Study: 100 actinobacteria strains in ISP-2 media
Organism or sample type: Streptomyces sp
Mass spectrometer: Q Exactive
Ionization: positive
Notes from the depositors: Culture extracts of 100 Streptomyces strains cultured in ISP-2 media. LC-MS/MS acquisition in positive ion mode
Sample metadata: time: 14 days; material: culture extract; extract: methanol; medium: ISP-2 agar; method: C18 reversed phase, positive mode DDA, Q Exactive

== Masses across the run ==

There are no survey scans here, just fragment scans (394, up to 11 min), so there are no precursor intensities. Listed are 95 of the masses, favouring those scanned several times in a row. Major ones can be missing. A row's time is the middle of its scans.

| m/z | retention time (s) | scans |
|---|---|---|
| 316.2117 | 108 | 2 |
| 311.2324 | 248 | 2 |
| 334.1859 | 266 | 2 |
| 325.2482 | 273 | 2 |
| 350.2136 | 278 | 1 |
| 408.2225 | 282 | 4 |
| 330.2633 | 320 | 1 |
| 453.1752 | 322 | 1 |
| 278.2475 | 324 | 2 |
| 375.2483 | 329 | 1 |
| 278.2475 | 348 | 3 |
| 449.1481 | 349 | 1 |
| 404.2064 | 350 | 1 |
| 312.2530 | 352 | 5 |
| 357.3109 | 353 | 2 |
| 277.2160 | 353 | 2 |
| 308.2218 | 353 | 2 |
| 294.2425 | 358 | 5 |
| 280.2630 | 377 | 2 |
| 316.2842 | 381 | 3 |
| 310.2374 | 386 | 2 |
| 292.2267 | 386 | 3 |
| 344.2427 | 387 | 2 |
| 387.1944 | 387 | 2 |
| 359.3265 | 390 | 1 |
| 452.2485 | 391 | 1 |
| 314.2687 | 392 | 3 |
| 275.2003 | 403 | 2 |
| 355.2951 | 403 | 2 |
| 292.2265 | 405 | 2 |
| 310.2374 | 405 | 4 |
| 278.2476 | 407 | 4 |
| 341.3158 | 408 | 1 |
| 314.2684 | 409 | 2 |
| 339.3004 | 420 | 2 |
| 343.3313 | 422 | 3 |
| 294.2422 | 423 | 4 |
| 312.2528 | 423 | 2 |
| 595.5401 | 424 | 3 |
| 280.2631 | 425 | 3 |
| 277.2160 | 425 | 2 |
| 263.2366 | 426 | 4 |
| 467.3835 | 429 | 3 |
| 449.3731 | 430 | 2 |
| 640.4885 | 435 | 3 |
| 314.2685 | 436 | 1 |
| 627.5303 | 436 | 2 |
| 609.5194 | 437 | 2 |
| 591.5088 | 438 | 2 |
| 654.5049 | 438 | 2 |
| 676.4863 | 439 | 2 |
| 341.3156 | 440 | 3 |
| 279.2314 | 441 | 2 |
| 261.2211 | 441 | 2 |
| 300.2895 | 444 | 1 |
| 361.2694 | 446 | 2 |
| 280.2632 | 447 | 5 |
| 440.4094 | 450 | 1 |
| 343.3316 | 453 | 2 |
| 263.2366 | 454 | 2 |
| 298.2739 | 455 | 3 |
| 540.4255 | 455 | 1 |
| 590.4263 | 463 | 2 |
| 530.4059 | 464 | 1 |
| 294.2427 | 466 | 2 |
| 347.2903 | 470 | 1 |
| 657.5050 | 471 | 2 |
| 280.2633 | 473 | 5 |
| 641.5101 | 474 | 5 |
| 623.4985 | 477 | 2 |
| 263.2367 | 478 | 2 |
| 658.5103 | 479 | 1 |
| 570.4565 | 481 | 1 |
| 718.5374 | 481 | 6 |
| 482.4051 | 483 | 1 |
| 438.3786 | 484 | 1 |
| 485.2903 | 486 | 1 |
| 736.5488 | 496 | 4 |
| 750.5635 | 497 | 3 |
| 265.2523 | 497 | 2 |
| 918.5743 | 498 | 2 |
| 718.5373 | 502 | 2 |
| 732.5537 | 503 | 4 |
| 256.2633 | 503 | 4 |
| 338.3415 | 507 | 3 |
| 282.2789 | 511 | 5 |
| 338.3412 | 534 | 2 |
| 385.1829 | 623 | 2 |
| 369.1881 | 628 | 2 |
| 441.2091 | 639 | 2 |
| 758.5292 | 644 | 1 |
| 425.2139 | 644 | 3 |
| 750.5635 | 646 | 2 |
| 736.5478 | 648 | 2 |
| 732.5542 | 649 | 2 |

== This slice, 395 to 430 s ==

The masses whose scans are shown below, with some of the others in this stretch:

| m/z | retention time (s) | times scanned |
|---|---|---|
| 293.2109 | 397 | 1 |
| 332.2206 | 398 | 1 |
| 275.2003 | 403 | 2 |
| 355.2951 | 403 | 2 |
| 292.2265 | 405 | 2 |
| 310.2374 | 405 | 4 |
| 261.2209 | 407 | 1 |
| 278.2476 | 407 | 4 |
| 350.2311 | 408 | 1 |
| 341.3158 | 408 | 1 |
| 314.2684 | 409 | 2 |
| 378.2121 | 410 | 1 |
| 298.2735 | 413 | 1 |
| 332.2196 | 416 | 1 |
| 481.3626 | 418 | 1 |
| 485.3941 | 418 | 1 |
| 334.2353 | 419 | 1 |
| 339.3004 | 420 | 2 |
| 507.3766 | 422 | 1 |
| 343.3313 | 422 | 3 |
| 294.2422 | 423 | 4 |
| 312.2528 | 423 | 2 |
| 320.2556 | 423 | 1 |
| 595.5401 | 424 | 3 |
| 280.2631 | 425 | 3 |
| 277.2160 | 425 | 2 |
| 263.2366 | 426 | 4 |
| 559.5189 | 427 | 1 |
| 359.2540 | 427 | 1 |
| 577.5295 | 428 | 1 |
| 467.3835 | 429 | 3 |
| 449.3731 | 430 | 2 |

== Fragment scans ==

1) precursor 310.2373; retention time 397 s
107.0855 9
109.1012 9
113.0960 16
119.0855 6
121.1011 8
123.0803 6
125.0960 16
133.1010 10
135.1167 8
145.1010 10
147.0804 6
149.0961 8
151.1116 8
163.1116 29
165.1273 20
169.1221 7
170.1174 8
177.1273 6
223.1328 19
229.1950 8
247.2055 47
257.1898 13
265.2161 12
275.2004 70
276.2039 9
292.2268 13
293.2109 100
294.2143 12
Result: Composition C18H32NO3+; not identified further.
Annotated peaks:
- 293.2109: C18H29O3+ (NH3 lost)
- 292.2268: C18H30NO2+ (H2O lost)
- 275.2004: C18H27O2+ (H2O + NH3 lost)
- 265.2161: C17H29O2+ (CH3NO lost)
- 257.1898: C18H25O+ (2 H2O + NH3 lost)
- 247.2055: C17H27O+ (CH5NO2 lost)
- 229.1950: C17H25+
- 223.1328: C13H19O3+ (C5H13N lost)
- 177.1273: C12H17O+
- 170.1174: C9H16NO2+
- 169.1221: C10H17O2+
- 165.1273: C11H17O+
- 163.1116: C11H15O+
- 151.1116: C10H15O+
- 149.0961: C10H13O+
- 147.0804: C10H11O+
- 145.1010: C11H13+
- 125.0960: C8H13O+
- 119.0855: C9H11+
- 113.0960: C7H13O+
- 109.1012: C8H13+
- 107.0855: C8H11+

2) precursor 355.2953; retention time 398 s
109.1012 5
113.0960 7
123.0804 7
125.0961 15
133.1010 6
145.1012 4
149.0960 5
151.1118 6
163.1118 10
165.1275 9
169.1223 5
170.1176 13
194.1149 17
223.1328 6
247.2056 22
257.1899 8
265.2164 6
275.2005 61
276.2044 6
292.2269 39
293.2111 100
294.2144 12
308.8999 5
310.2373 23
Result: Composition C20H39N2O3+; not identified further. Another ion of the same compound would help confirm this. Much of the strong signal is not assigned to this ion.

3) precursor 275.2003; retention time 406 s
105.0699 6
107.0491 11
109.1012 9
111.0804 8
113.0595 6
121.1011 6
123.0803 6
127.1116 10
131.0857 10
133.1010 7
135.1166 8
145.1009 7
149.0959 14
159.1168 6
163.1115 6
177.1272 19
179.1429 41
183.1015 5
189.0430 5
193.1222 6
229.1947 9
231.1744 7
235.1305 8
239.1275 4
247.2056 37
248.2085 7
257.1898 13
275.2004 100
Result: Composition C18H27O2+; not identified further.
Annotated peaks:
- 275.2004: C18H27O2+ precursor
- 257.1898: C18H25O+ (H2O lost)
- 247.2056: C17H27O+ (CO lost)
- 231.1744: C16H23O+ (C2H4O lost)
- 229.1947: C17H25+ (CH2O2 lost)
- 193.1222: C12H17O2+ (C6H10 lost)
- 179.1429: C12H19O+ (C6H8O lost)
- 177.1272: C12H17O+ (C6H10O lost)
- 163.1115: C11H15O+
- 159.1168: C12H15+
- 149.0959: C10H13O+
- 145.1009: C11H13+
- 131.0857: C10H11+
- 127.1116: C8H15O+
- 113.0595: C6H9O2+
- 111.0804: C7H11O+
- 109.1012: C8H13+
- 107.0491: C7H7O+
- 105.0699: C8H9+

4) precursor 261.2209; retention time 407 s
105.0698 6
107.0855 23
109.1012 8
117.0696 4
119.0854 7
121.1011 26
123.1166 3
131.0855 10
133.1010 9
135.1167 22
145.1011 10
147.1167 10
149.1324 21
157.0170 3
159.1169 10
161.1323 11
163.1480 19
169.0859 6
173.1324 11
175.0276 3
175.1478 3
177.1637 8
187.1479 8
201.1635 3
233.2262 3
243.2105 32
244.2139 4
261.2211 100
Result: Composition C18H29O+; not identified further.
Annotated peaks:
- 261.2211: C18H29O+ precursor
- 243.2105: C18H27+ (H2O lost)
- 233.2262: C17H29+ (CO lost)
- 201.1635: C15H21+ (C3H8O lost)
- 187.1479: C14H19+ (C4H10O lost)
- 177.1637: C13H21+ (C5H8O lost)
- 175.1478: C13H19+ (C5H10O lost)
- 173.1324: C13H17+ (C5H12O lost)
- 163.1480: C12H19+ (C6H10O lost)
- 161.1323: C12H17+
- 159.1169: C12H15+
- 149.1324: C11H17+
- 147.1167: C11H15+
- 145.1011: C11H13+
- 131.0855: C10H11+
- 119.0854: C9H11+
- 117.0696: C9H9+
- 109.1012: C8H13+
- 107.0855: C8H11+
- 105.0698: C8H9+

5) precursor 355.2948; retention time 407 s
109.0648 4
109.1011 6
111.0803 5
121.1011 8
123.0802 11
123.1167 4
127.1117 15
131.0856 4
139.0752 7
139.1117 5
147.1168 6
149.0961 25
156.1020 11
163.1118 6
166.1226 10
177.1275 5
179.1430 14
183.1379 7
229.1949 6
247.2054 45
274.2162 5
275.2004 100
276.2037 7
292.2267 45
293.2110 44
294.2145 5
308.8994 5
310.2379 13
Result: Composition C20H39N2O3+; not identified further. Another ion of the same compound would help confirm this.
Annotated peaks:
- 310.2379: C18H32NO3+ (C2H7N lost)
- 292.2267: C18H30NO2+
- 274.2162: C18H28NO+
- 247.2054: C17H27O+
- 229.1949: C17H25+
- 183.1379: C11H19O2+
- 179.1430: C12H19O+
- 177.1275: C12H17O+
- 166.1226: C10H16NO+
- 163.1118: C11H15O+
- 156.1020: C8H14NO2+
- 149.0961: C10H13O+
- 147.1168: C11H15+
- 139.1117: C9H15O+
- 139.0752: C8H11O2+
- 131.0856: C10H11+
- 127.1117: C8H15O+
- 111.0803: C7H11O+
- 109.1011: C8H13+
- 109.0648: C7H9O+

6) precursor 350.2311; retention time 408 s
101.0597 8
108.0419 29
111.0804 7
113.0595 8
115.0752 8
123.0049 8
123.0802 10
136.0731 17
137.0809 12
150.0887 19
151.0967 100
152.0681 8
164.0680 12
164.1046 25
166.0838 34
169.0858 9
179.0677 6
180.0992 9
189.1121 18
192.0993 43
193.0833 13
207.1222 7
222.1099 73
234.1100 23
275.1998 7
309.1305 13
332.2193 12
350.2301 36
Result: Mass differences fit H2O to 332.2193.

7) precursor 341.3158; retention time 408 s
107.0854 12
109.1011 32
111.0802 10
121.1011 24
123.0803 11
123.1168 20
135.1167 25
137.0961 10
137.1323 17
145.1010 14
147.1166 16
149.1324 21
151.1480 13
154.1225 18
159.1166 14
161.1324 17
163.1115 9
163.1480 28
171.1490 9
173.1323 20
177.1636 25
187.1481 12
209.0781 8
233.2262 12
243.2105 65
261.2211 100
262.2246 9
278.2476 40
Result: By mass alone: 163.1480 C12H19+, 151.1480 C11H19+, 137.1323 C10H17+, 109.1011 C8H13+, 107.0854 C8H11+. Tentative formulas, best first: C20H41N2O2+, score 0.31.

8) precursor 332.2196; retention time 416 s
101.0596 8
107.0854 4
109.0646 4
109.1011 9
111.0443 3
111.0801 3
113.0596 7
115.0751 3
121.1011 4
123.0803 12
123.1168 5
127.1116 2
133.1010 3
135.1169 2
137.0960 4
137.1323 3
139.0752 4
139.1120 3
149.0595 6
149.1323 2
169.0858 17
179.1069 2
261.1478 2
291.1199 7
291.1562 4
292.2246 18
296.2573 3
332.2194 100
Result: Best ion formula, uncertain: C18H31NNaO3+.
Annotated peaks:
- 332.2194: C18H31NNaO3+ precursor
- 179.1069: C11H15O2+
- 169.0858: C9H13O3+
- 149.1323: C11H17+
- 149.0595: C9H9O2+
- 139.1120: C9H15O+
- 139.0752: C8H11O2+
- 137.1323: C10H17+
- 127.1116: C8H15O+
- 115.0751: C6H11O2+
- 113.0596: C6H9O2+
- 111.0801: C7H11O+
- 111.0443: C6H7O2+
- 109.1011: C8H13+
- 109.0646: C7H9O+
- 107.0854: C8H11+
- 101.0596: C5H9O2+

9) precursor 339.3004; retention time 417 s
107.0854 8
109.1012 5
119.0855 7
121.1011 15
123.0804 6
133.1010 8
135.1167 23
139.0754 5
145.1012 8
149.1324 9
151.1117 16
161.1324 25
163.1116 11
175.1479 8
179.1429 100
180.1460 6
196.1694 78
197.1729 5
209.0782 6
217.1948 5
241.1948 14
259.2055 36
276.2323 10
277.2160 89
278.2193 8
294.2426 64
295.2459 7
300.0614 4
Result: Composition C20H39N2O2+; not identified further. Another ion of the same compound would help confirm this.
Annotated peaks:
- 294.2426: C18H32NO2+ (C2H7N lost)
- 276.2323: C18H30NO+
- 196.1694: C12H22NO+
- 179.1429: C12H19O+
- 175.1479: C13H19+
- 163.1116: C11H15O+
- 161.1324: C12H17+
- 151.1117: C10H15O+
- 149.1324: C11H17+
- 145.1012: C11H13+
- 139.0754: C8H11O2+
- 119.0855: C9H11+
- 109.1012: C8H13+
- 107.0854: C8H11+

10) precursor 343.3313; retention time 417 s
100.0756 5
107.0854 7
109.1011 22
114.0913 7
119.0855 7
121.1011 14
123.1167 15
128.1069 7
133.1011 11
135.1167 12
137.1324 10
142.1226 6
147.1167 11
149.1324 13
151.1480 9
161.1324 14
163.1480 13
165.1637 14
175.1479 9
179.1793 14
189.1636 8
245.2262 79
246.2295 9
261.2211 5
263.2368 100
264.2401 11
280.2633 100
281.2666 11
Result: By mass alone: 137.1324 C10H17+, 119.0855 C9H11+, 109.1011 C8H13+, 107.0854 C8H11+. Tentative formulas, best first: C20H43N2O2+, score 0.15.

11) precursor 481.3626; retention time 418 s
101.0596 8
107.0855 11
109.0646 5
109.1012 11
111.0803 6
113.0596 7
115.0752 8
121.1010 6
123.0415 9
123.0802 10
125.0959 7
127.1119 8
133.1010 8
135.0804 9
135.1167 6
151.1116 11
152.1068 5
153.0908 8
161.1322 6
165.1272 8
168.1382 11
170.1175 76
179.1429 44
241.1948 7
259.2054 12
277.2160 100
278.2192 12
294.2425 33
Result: Tentative formulas, best first: C27H49N2O5+, score 0.63. Assuming C27H49N2O5+: fragment formulas: 294.2425 C18H32NO2+, 277.2160 C18H29O2+, 259.2054 C18H27O+, 241.1948 C18H25+, 179.1429 C12H19O+, 170.1175 C9H16NO2+, 168.1382 C10H18NO+, 165.1272 C11H17O+, 161.1322 C12H17+, 153.0908 C9H13O2+, 152.1068 C9H14NO+, 151.1116 C10H15O+, 135.0804 C9H11O+, 127.1119 C8H15O+, 125.0959 C8H13O+, 115.0752 C6H11O2+, 113.0596 C6H9O2+, 111.0803 C7H11O+, 109.1012 C8H13+, 109.0646 C7H9O+, 107.0855 C8H11+, 101.0596 C5H9O2+.

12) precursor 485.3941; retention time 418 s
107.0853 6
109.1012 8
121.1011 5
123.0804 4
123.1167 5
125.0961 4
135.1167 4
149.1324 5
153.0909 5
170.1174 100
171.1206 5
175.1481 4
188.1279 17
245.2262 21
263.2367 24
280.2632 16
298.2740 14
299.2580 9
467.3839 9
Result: Composition C27H53N2O5+; not identified further.
Annotated peaks:
- 467.3839: C27H51N2O4+ (H2O lost)
- 299.2580: C18H35O3+
- 298.2740: C18H36NO2+
- 280.2632: C18H34NO+
- 263.2367: C18H31O+
- 245.2262: C18H29+
- 188.1279: C9H18NO3+
- 175.1481: C13H19+
- 170.1174: C9H16NO2+
- 153.0909: C9H13O2+
- 149.1324: C11H17+
- 125.0961: C8H13O+
- 109.1012: C8H13+
- 107.0853: C8H11+

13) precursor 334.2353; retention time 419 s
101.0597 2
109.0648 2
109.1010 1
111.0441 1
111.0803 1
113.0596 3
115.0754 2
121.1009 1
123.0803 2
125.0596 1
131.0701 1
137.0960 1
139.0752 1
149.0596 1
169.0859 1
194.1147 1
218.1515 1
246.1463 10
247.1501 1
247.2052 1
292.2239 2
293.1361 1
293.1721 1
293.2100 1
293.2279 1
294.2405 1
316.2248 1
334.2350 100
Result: Best ion formula, uncertain: C18H33NNaO3+.
Annotated peaks:
- 334.2350: C18H33NNaO3+ precursor
- 316.2248: C18H31NNaO2+ (H2O lost)
- 292.2239: C16H31NNaO2+ (C2H2O lost)
- 247.2052: C17H27O+
- 246.1463: C13H21NNaO2+ (C5H12O lost)
- 218.1515: C12H21NNaO+
- 194.1147: C9H17NNaO2+
- 169.0859: C9H13O3+
- 149.0596: C9H9O2+
- 139.0752: C8H11O2+
- 131.0701: C6H11O3+
- 125.0596: C7H9O2+
- 115.0754: C6H11O2+
- 113.0596: C6H9O2+
- 111.0803: C7H11O+
- 111.0441: C6H7O2+
- 109.1010: C8H13+
- 109.0648: C7H9O+
- 101.0597: C5H9O2+

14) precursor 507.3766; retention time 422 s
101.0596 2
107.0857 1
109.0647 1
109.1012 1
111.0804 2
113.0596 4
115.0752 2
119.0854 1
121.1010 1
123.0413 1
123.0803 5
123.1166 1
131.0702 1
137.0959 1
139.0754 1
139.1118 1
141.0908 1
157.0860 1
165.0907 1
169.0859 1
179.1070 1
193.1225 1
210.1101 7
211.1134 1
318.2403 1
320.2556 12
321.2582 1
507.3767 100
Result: Composition C27H52N2NaO5+; not identified further. Another ion of the same compound would help confirm this.
Annotated peaks:
- 507.3767: C27H52N2NaO5+ precursor
- 320.2556: C18H35NNaO2+
- 318.2403: C18H33NNaO2+
- 210.1101: C9H17NNaO3+
- 193.1225: C12H17O2+
- 179.1070: C11H15O2+
- 169.0859: C9H13O3+
- 165.0907: C10H13O2+
- 157.0860: C8H13O3+
- 141.0908: C8H13O2+
- 139.1118: C9H15O+
- 139.0754: C8H11O2+
- 131.0702: C6H11O3+
- 123.0413: C5H8NaO2+
- 119.0854: C9H11+
- 115.0752: C6H11O2+
- 113.0596: C6H9O2+
- 111.0804: C7H11O+
- 109.1012: C8H13+
- 109.0647: C7H9O+
- 107.0857: C8H11+
- 101.0596: C5H9O2+

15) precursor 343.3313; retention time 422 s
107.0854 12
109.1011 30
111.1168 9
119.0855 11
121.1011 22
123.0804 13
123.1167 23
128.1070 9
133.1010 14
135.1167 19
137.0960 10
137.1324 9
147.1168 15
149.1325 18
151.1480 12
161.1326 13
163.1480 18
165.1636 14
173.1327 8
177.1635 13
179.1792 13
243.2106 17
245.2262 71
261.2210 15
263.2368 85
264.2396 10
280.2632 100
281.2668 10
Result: By mass alone: 137.1324 C10H17+, 128.1070 C7H14NO+, 119.0855 C9H11+, 111.1168 C8H15+, 109.1011 C8H13+, 107.0854 C8H11+. Tentative formulas, best first: C20H43N2O2+, score 0.14.

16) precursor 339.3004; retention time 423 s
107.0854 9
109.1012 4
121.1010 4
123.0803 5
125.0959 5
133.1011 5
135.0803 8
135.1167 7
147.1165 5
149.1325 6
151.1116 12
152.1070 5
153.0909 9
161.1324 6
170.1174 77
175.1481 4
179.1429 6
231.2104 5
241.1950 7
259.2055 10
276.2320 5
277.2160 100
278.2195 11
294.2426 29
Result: Mass differences fit C2H7N to 294.2426. By mass alone: 161.1324 C12H17+, 149.1325 C11H17+, 107.0854 C8H11+. Tentative formulas, best first: C20H39N2O2+, score 0.16.

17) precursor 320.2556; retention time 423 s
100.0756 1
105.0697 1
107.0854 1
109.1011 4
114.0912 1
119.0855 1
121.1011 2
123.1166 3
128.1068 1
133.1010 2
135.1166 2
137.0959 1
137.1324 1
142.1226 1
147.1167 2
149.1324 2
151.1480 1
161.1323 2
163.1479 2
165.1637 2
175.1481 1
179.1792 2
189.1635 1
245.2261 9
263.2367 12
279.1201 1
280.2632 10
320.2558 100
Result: By mass alone: 165.1637 C12H21+, 151.1480 C11H19+, 137.1324 C10H17+, 119.0855 C9H11+, 109.1011 C8H13+, 107.0854 C8H11+, 105.0697 C8H9+.

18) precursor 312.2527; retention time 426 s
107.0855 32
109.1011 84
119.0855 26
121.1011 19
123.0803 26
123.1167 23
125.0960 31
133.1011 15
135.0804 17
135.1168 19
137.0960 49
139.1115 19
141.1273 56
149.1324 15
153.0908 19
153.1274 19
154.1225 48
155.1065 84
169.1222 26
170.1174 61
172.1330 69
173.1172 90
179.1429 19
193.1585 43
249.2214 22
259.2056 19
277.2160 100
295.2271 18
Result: Composition C18H34NO3+; not identified further. A better scan would help confirm this.
Annotated peaks:
- 295.2271: C18H31O3+ (NH3 lost)
- 277.2160: C18H29O2+ (H2O + NH3 lost)
- 259.2056: C18H27O+ (2 H2O + NH3 lost)
- 249.2214: C17H29O+ (CH5NO2 lost)
- 193.1585: C13H21O+
- 179.1429: C12H19O+
- 173.1172: C9H17O3+
- 172.1330: C9H18NO2+
- 170.1174: C9H16NO2+
- 169.1222: C10H17O2+
- 155.1065: C9H15O2+
- 154.1225: C9H16NO+
- 153.1274: C10H17O+
- 153.0908: C9H13O2+
- 149.1324: C11H17+
- 141.1273: C9H17O+
- 139.1115: C9H15O+
- 135.0804: C9H11O+
- 125.0960: C8H13O+
- 119.0855: C9H11+
- 109.1011: C8H13+
- 107.0855: C8H11+

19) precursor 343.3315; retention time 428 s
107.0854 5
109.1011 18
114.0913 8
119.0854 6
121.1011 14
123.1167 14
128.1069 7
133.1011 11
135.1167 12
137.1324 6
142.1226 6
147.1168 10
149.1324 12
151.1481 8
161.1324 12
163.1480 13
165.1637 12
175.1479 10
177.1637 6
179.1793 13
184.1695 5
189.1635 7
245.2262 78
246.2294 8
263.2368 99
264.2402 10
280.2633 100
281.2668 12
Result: By mass alone: 165.1637 C12H21+, 151.1481 C11H19+, 137.1324 C10H17+, 119.0854 C9H11+, 109.1011 C8H13+, 107.0854 C8H11+. Tentative formulas, best first: C20H43N2O2+, score 0.14.

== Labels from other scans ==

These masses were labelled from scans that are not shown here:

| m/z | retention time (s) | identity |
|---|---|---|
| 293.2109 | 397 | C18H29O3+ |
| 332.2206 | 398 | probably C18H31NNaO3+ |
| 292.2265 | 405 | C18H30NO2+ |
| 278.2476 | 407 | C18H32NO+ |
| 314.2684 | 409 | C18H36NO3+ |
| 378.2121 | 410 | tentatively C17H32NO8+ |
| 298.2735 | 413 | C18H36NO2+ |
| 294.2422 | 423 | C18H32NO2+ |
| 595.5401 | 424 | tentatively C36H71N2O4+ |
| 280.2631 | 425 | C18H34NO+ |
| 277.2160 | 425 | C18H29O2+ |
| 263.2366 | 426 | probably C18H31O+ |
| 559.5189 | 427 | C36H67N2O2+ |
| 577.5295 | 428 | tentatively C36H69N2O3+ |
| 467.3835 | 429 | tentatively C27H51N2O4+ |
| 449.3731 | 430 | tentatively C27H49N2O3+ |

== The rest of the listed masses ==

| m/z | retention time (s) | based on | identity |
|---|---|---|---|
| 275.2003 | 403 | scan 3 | C18H27O2+ |
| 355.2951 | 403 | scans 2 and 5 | probably C20H39N2O3+ (the spectrum may be mixed) |
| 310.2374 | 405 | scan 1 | C18H32NO3+ |
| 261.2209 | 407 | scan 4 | C18H29O+ |
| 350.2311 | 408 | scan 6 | unassigned |
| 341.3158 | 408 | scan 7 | unassigned |
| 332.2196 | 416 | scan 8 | tentatively C18H31NNaO3+ |
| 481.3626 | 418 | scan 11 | unassigned |
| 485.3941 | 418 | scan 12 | C27H53N2O5+ |
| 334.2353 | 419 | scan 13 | tentatively C18H33NNaO3+ |
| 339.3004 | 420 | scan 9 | probably C20H39N2O2+ |
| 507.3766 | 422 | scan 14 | probably C27H52N2NaO5+ |
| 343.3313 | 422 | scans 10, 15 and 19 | unassigned |
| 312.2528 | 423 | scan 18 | probably C18H34NO3+ |
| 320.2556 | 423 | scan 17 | unassigned |
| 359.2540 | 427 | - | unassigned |